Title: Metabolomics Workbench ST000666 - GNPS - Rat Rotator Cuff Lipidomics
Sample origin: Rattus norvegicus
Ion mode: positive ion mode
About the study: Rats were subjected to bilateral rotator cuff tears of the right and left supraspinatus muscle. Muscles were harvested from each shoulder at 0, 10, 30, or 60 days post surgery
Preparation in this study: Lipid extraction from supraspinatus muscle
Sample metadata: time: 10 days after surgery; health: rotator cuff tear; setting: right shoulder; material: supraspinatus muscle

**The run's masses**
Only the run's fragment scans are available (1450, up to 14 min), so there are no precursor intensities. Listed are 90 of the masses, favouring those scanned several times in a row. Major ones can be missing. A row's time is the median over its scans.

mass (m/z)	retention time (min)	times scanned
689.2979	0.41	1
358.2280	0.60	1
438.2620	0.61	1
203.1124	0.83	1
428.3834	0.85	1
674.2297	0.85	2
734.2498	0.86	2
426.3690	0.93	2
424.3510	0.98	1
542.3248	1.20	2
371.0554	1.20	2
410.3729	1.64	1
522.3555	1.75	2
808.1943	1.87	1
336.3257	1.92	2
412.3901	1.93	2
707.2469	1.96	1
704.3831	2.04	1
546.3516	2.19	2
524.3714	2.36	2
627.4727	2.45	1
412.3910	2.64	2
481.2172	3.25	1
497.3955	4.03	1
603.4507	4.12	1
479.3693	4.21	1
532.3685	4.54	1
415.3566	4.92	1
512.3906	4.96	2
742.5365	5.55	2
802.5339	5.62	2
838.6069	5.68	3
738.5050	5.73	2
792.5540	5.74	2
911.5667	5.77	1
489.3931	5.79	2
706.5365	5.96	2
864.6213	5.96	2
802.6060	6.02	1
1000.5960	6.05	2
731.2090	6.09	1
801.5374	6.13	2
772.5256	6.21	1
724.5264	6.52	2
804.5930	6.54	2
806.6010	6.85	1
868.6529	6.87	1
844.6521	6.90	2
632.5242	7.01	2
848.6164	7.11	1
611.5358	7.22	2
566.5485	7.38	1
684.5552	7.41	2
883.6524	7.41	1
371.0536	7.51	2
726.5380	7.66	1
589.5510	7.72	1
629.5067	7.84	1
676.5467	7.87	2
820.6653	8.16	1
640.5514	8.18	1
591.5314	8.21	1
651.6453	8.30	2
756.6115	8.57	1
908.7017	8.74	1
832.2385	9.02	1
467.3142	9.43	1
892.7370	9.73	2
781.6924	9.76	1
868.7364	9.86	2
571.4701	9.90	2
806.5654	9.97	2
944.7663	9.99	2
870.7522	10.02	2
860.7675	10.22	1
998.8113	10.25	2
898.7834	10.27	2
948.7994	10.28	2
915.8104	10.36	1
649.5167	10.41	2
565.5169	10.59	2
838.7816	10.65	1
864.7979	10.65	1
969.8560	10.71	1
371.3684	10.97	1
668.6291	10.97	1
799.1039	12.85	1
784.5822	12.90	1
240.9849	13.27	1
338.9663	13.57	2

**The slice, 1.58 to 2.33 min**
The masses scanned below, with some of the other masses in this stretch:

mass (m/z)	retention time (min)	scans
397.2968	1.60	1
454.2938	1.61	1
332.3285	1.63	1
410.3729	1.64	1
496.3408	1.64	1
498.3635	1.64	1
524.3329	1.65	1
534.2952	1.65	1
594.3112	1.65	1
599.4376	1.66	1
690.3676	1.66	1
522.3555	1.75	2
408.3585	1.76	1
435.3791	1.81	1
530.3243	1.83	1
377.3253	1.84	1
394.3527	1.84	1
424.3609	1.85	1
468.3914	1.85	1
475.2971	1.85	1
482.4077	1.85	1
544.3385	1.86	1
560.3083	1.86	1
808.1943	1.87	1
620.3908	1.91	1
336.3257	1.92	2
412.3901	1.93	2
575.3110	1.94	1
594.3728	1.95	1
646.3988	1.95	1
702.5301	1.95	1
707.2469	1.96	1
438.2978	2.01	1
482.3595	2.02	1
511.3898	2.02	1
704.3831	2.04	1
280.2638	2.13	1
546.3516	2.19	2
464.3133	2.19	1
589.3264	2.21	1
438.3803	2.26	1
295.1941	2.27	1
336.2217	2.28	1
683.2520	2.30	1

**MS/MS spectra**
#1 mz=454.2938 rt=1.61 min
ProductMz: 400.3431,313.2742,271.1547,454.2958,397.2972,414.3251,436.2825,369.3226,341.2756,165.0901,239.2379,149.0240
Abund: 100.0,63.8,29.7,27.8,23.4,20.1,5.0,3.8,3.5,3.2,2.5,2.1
Level 3: LPE 16:0 | C21H44NO7P | [M+H]+. The spectrum gives chain length, not branching or attachment site.
Peak assignments: m/z 313.2742 C19H37O3+; m/z 436.2825 C21H43NO6P+ loss of H2O; m/z 454.2958 C21H45NO7P+ precursor

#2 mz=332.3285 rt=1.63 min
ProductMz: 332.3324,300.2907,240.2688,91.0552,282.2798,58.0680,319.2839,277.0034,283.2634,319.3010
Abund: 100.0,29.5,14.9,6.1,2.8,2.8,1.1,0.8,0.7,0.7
Best ion formula, uncertain: C23H42N+.

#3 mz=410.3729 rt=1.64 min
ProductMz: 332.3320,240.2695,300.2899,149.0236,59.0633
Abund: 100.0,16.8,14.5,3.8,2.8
Formula candidates: C24H48N3O2+, score 0.33. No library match.

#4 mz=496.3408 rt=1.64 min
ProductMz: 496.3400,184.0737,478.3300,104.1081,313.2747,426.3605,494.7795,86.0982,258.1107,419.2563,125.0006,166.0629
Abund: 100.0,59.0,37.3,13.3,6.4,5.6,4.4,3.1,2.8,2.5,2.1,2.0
Lipid: LPC 16:0 (C24H50NO7P, [M+H]+). The spectrum gives chain length, not branching or attachment site.
Peak assignments: m/z 184.0737 C5H15NO4P+; m/z 258.1107 C8H21NO6P+; m/z 313.2747 C19H37O3+; m/z 419.2563 C21H40O6P+; m/z 478.3300 C24H49NO6P+ loss of H2O; m/z 496.3400 C24H51NO7P+ precursor

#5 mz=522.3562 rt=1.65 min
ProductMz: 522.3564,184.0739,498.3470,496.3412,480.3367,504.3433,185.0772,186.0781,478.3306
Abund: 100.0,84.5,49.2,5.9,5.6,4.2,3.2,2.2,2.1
Composition C26H53NO7P+; not identified further. Likely class: Glycerophospholipids.
Peak assignments: m/z 184.0739 C5H15NO4P+; m/z 496.3412 C24H51NO7P+ loss of C2H2; m/z 504.3433 C26H51NO6P+ loss of H2O; m/z 522.3564 C26H53NO7P+ precursor

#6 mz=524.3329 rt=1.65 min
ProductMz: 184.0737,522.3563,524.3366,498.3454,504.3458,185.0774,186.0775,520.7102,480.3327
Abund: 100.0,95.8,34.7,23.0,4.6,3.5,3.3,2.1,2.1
Likely formula C25H50NO8P ([M+H]+, ion C25H51NO8P+).

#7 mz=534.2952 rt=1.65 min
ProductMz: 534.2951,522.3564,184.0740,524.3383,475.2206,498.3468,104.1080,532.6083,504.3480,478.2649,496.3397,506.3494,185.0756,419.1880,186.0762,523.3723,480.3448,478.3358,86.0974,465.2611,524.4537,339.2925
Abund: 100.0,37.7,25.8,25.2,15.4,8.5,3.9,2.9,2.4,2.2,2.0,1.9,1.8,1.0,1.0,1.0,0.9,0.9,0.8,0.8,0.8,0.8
Comes out with scan 4, and together they fit one molecule, C24H50NO7P, as [M+H]+ there and [M+K]+ here. That would make the ion C24H50KNO7P+.

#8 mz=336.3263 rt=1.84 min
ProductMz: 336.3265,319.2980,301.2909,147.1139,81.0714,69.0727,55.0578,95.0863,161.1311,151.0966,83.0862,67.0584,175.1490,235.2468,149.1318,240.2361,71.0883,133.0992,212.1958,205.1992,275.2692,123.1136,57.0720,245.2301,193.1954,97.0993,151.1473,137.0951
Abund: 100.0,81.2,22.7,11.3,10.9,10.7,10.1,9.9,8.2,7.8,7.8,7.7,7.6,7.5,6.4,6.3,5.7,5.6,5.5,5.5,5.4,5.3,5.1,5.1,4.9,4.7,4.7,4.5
Best ion formula, uncertain: C22H42NO+.
Peak assignments: m/z 83.0862 C6H11+; m/z 95.0863 C7H11+; m/z 149.1318 C11H17+; m/z 151.1473 C11H19+; m/z 175.1490 C13H19+; m/z 193.1954 C14H25+; m/z 301.2909 C22H37+ loss of H2O + NH3; m/z 319.2980 C22H39O+ loss of NH3; m/z 336.3265 C22H42NO+ precursor

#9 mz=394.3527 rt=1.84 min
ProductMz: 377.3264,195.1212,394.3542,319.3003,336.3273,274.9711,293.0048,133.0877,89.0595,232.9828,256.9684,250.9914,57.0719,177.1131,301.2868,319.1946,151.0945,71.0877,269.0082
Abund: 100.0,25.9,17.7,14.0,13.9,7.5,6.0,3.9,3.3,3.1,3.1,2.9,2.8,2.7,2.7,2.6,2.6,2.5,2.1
Likely formula C21H44O5 ([M+NH4]+, ion C21H48NO5+). A better scan would help confirm this.
Possible structures for C21H44O5 [M+NH4]+ (probability): 2-[2-[2-(2-tridecoxyethoxy)ethoxy]ethoxy]ethanol, CCCCCCCCCCCCCOCCOCCOCCOCCO 25%; 2-[2-[2-[2-(11-methyldodecoxy)ethoxy]ethoxy]ethoxy]ethanol, CC(C)CCCCCCCCCCOCCOCCOCCOCCO 6%; not listed 69%
Peak assignments: m/z 377.3264 C21H45O5+ loss of NH3; m/z 394.3542 C21H48NO5+ precursor

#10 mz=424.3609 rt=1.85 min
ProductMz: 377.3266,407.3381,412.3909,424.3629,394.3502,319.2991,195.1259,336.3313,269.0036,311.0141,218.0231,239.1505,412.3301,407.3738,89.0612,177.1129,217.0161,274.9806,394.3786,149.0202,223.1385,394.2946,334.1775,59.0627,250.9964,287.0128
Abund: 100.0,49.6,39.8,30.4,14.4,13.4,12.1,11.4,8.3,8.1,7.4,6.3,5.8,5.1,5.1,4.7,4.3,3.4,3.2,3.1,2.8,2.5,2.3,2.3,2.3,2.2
[M+NH4]+ of C22H46O6; a weak lead is Laureth-5, CCCCCCCCCCCCOCCOCCOCCOCCOCCO or something close to it.
Peak assignments: m/z 239.1505 C10H23O6+; m/z 377.3266 C21H45O5+ loss of CH5NO; m/z 407.3381 C22H47O6+ loss of NH3; m/z 424.3629 C22H50NO6+ precursor

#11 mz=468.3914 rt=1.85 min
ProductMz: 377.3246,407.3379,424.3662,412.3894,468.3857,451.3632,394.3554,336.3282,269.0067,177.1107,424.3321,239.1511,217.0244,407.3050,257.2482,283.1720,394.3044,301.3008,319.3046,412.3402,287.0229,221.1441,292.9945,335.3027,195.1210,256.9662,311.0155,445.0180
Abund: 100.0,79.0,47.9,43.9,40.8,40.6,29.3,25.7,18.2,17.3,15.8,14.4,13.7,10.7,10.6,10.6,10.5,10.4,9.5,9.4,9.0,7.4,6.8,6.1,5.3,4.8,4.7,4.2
Best ion formula, uncertain: C24H54NO7+. A better scan would help confirm this.
Peak assignments: m/z 257.2482 C16H33O2+; m/z 336.3282 C22H42NO+; m/z 377.3246 C21H45O5+ loss of C3H9NO2; m/z 407.3379 C22H47O6+ loss of C2H7NO; m/z 451.3632 C24H51O7+ loss of NH3; m/z 468.3857 C24H54NO7+ precursor

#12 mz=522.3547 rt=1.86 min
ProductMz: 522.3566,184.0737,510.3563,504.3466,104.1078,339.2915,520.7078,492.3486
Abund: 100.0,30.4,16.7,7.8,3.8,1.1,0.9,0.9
Lipid: LPC 18:1 (C26H52NO7P, [M+H]+). The chain is known only by its carbons and double bonds.
Peak assignments: m/z 104.1078 C5H14NO+; m/z 184.0737 C5H15NO4P+; m/z 504.3466 C26H51NO6P+ loss of H2O; m/z 522.3566 C26H53NO7P+ precursor

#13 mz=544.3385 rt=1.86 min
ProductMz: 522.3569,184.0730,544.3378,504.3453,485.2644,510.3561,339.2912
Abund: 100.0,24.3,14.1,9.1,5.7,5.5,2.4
Composition C26H52NNaO7P+; not identified further. Some main peaks are unassigned, so the spectrum may be mixed.

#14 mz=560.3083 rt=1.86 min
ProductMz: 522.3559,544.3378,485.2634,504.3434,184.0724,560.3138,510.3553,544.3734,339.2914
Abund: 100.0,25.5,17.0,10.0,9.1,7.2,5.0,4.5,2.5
Best ion formula, uncertain: C26H52KNO7P+. This ion alone may not settle the call. Some main peaks are unassigned, so the spectrum may be mixed.

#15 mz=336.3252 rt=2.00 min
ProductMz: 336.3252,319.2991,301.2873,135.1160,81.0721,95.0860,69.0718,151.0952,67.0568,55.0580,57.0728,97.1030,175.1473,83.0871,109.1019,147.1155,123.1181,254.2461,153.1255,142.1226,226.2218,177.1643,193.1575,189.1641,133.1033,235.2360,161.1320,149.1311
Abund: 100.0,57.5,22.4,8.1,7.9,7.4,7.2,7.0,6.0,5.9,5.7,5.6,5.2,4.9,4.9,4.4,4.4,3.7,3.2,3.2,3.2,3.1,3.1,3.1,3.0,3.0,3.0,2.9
Composition C22H42NO+; not identified further.
Peak assignments: m/z 95.0860 C7H11+; m/z 109.1019 C8H13+; m/z 135.1160 C10H15+; m/z 142.1226 C8H16NO+; m/z 161.1320 C12H17+; m/z 175.1473 C13H19+; m/z 177.1643 C13H21+; m/z 319.2991 C22H39O+ loss of NH3; m/z 336.3252 C22H42NO+ precursor

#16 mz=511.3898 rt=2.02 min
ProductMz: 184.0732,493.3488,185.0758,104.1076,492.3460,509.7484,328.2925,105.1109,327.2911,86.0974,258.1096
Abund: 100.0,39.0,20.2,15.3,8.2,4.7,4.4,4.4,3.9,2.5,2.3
Likely formula C25H52NO6P ([M+NH4]+, ion C25H56N2O6P+). Likely class: Glycerophospholipids.
Peak assignments: m/z 104.1076 C5H14NO+; m/z 184.0732 C5H15NO4P+

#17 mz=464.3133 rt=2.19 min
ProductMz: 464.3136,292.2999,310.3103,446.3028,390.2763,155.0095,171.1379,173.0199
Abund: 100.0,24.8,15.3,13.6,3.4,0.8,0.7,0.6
[M+H]+ of LPE O-18:2, C23H46NO6P.
Peak assignments: m/z 292.2999 C20H38N+; m/z 310.3103 C20H40NO+; m/z 390.2763 C20H41NO4P+ loss of C3H6O2; m/z 446.3028 C23H45NO5P+ loss of H2O; m/z 464.3136 C23H47NO6P+ precursor

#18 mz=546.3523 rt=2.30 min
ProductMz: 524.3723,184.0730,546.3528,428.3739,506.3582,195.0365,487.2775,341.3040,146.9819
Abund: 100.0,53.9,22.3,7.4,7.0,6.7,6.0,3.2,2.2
Composition C26H54NNaO7P+; not identified further. Some main peaks are unassigned, so the spectrum may be mixed.

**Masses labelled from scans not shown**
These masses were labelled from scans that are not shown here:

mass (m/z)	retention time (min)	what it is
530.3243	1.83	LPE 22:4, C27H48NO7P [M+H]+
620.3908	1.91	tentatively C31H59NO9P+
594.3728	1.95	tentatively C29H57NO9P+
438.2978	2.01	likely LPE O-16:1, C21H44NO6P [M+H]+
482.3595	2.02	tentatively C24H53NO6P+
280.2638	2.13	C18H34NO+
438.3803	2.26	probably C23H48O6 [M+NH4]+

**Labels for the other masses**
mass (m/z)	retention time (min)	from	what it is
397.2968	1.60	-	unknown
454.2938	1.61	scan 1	LPE 16:0, C21H44NO7P [M+H]+
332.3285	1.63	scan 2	tentatively C23H42N+
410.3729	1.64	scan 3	unknown
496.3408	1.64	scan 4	LPC 16:0, C24H50NO7P [M+H]+
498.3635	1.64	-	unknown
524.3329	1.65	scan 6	probably C25H50NO8P [M+H]+
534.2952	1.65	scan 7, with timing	probably [M+K]+ of the molecule that gives 496.3408 (LPC 16:0)
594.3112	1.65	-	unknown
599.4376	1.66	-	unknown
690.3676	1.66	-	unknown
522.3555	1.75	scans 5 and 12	LPC 18:1, C26H52NO7P [M+H]+
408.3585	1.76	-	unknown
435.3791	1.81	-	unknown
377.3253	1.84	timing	probably [M+H]+ of the molecule that gives 394.3527 (C21H44O5)
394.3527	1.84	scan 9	probably C21H44O5 [M+NH4]+
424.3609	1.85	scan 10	tentatively Laureth-5 or an isomer, C22H46O6 [M+NH4]+, usually a lab contaminant
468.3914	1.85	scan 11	tentatively C24H54NO7+
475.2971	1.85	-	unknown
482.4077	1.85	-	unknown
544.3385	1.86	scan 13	probably C26H52NNaO7P+ (the spectrum may be mixed)
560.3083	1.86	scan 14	tentatively C26H52KNO7P+ (the spectrum may be mixed)
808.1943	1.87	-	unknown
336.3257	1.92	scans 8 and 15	tentatively C22H42NO+
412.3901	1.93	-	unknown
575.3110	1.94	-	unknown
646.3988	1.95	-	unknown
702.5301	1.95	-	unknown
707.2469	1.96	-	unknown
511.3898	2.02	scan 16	probably C25H52NO6P [M+NH4]+
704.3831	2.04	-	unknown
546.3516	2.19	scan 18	probably C26H54NNaO7P+ (the spectrum may be mixed)
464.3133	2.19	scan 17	LPE O-18:2, C23H46NO6P [M+H]+
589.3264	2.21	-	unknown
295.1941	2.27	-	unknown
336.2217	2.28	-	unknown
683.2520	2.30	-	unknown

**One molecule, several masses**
- At 1.64 min, 2 masses probably come from one molecule, LPC 16:0 (C24H50NO7P): 496.3408 [M+H]+ and 534.2952 [M+K]+.
- At 1.84 min, 2 masses probably come from one molecule, C21H44O5: 394.3527 [M+NH4]+ and 377.3253 [M+H]+.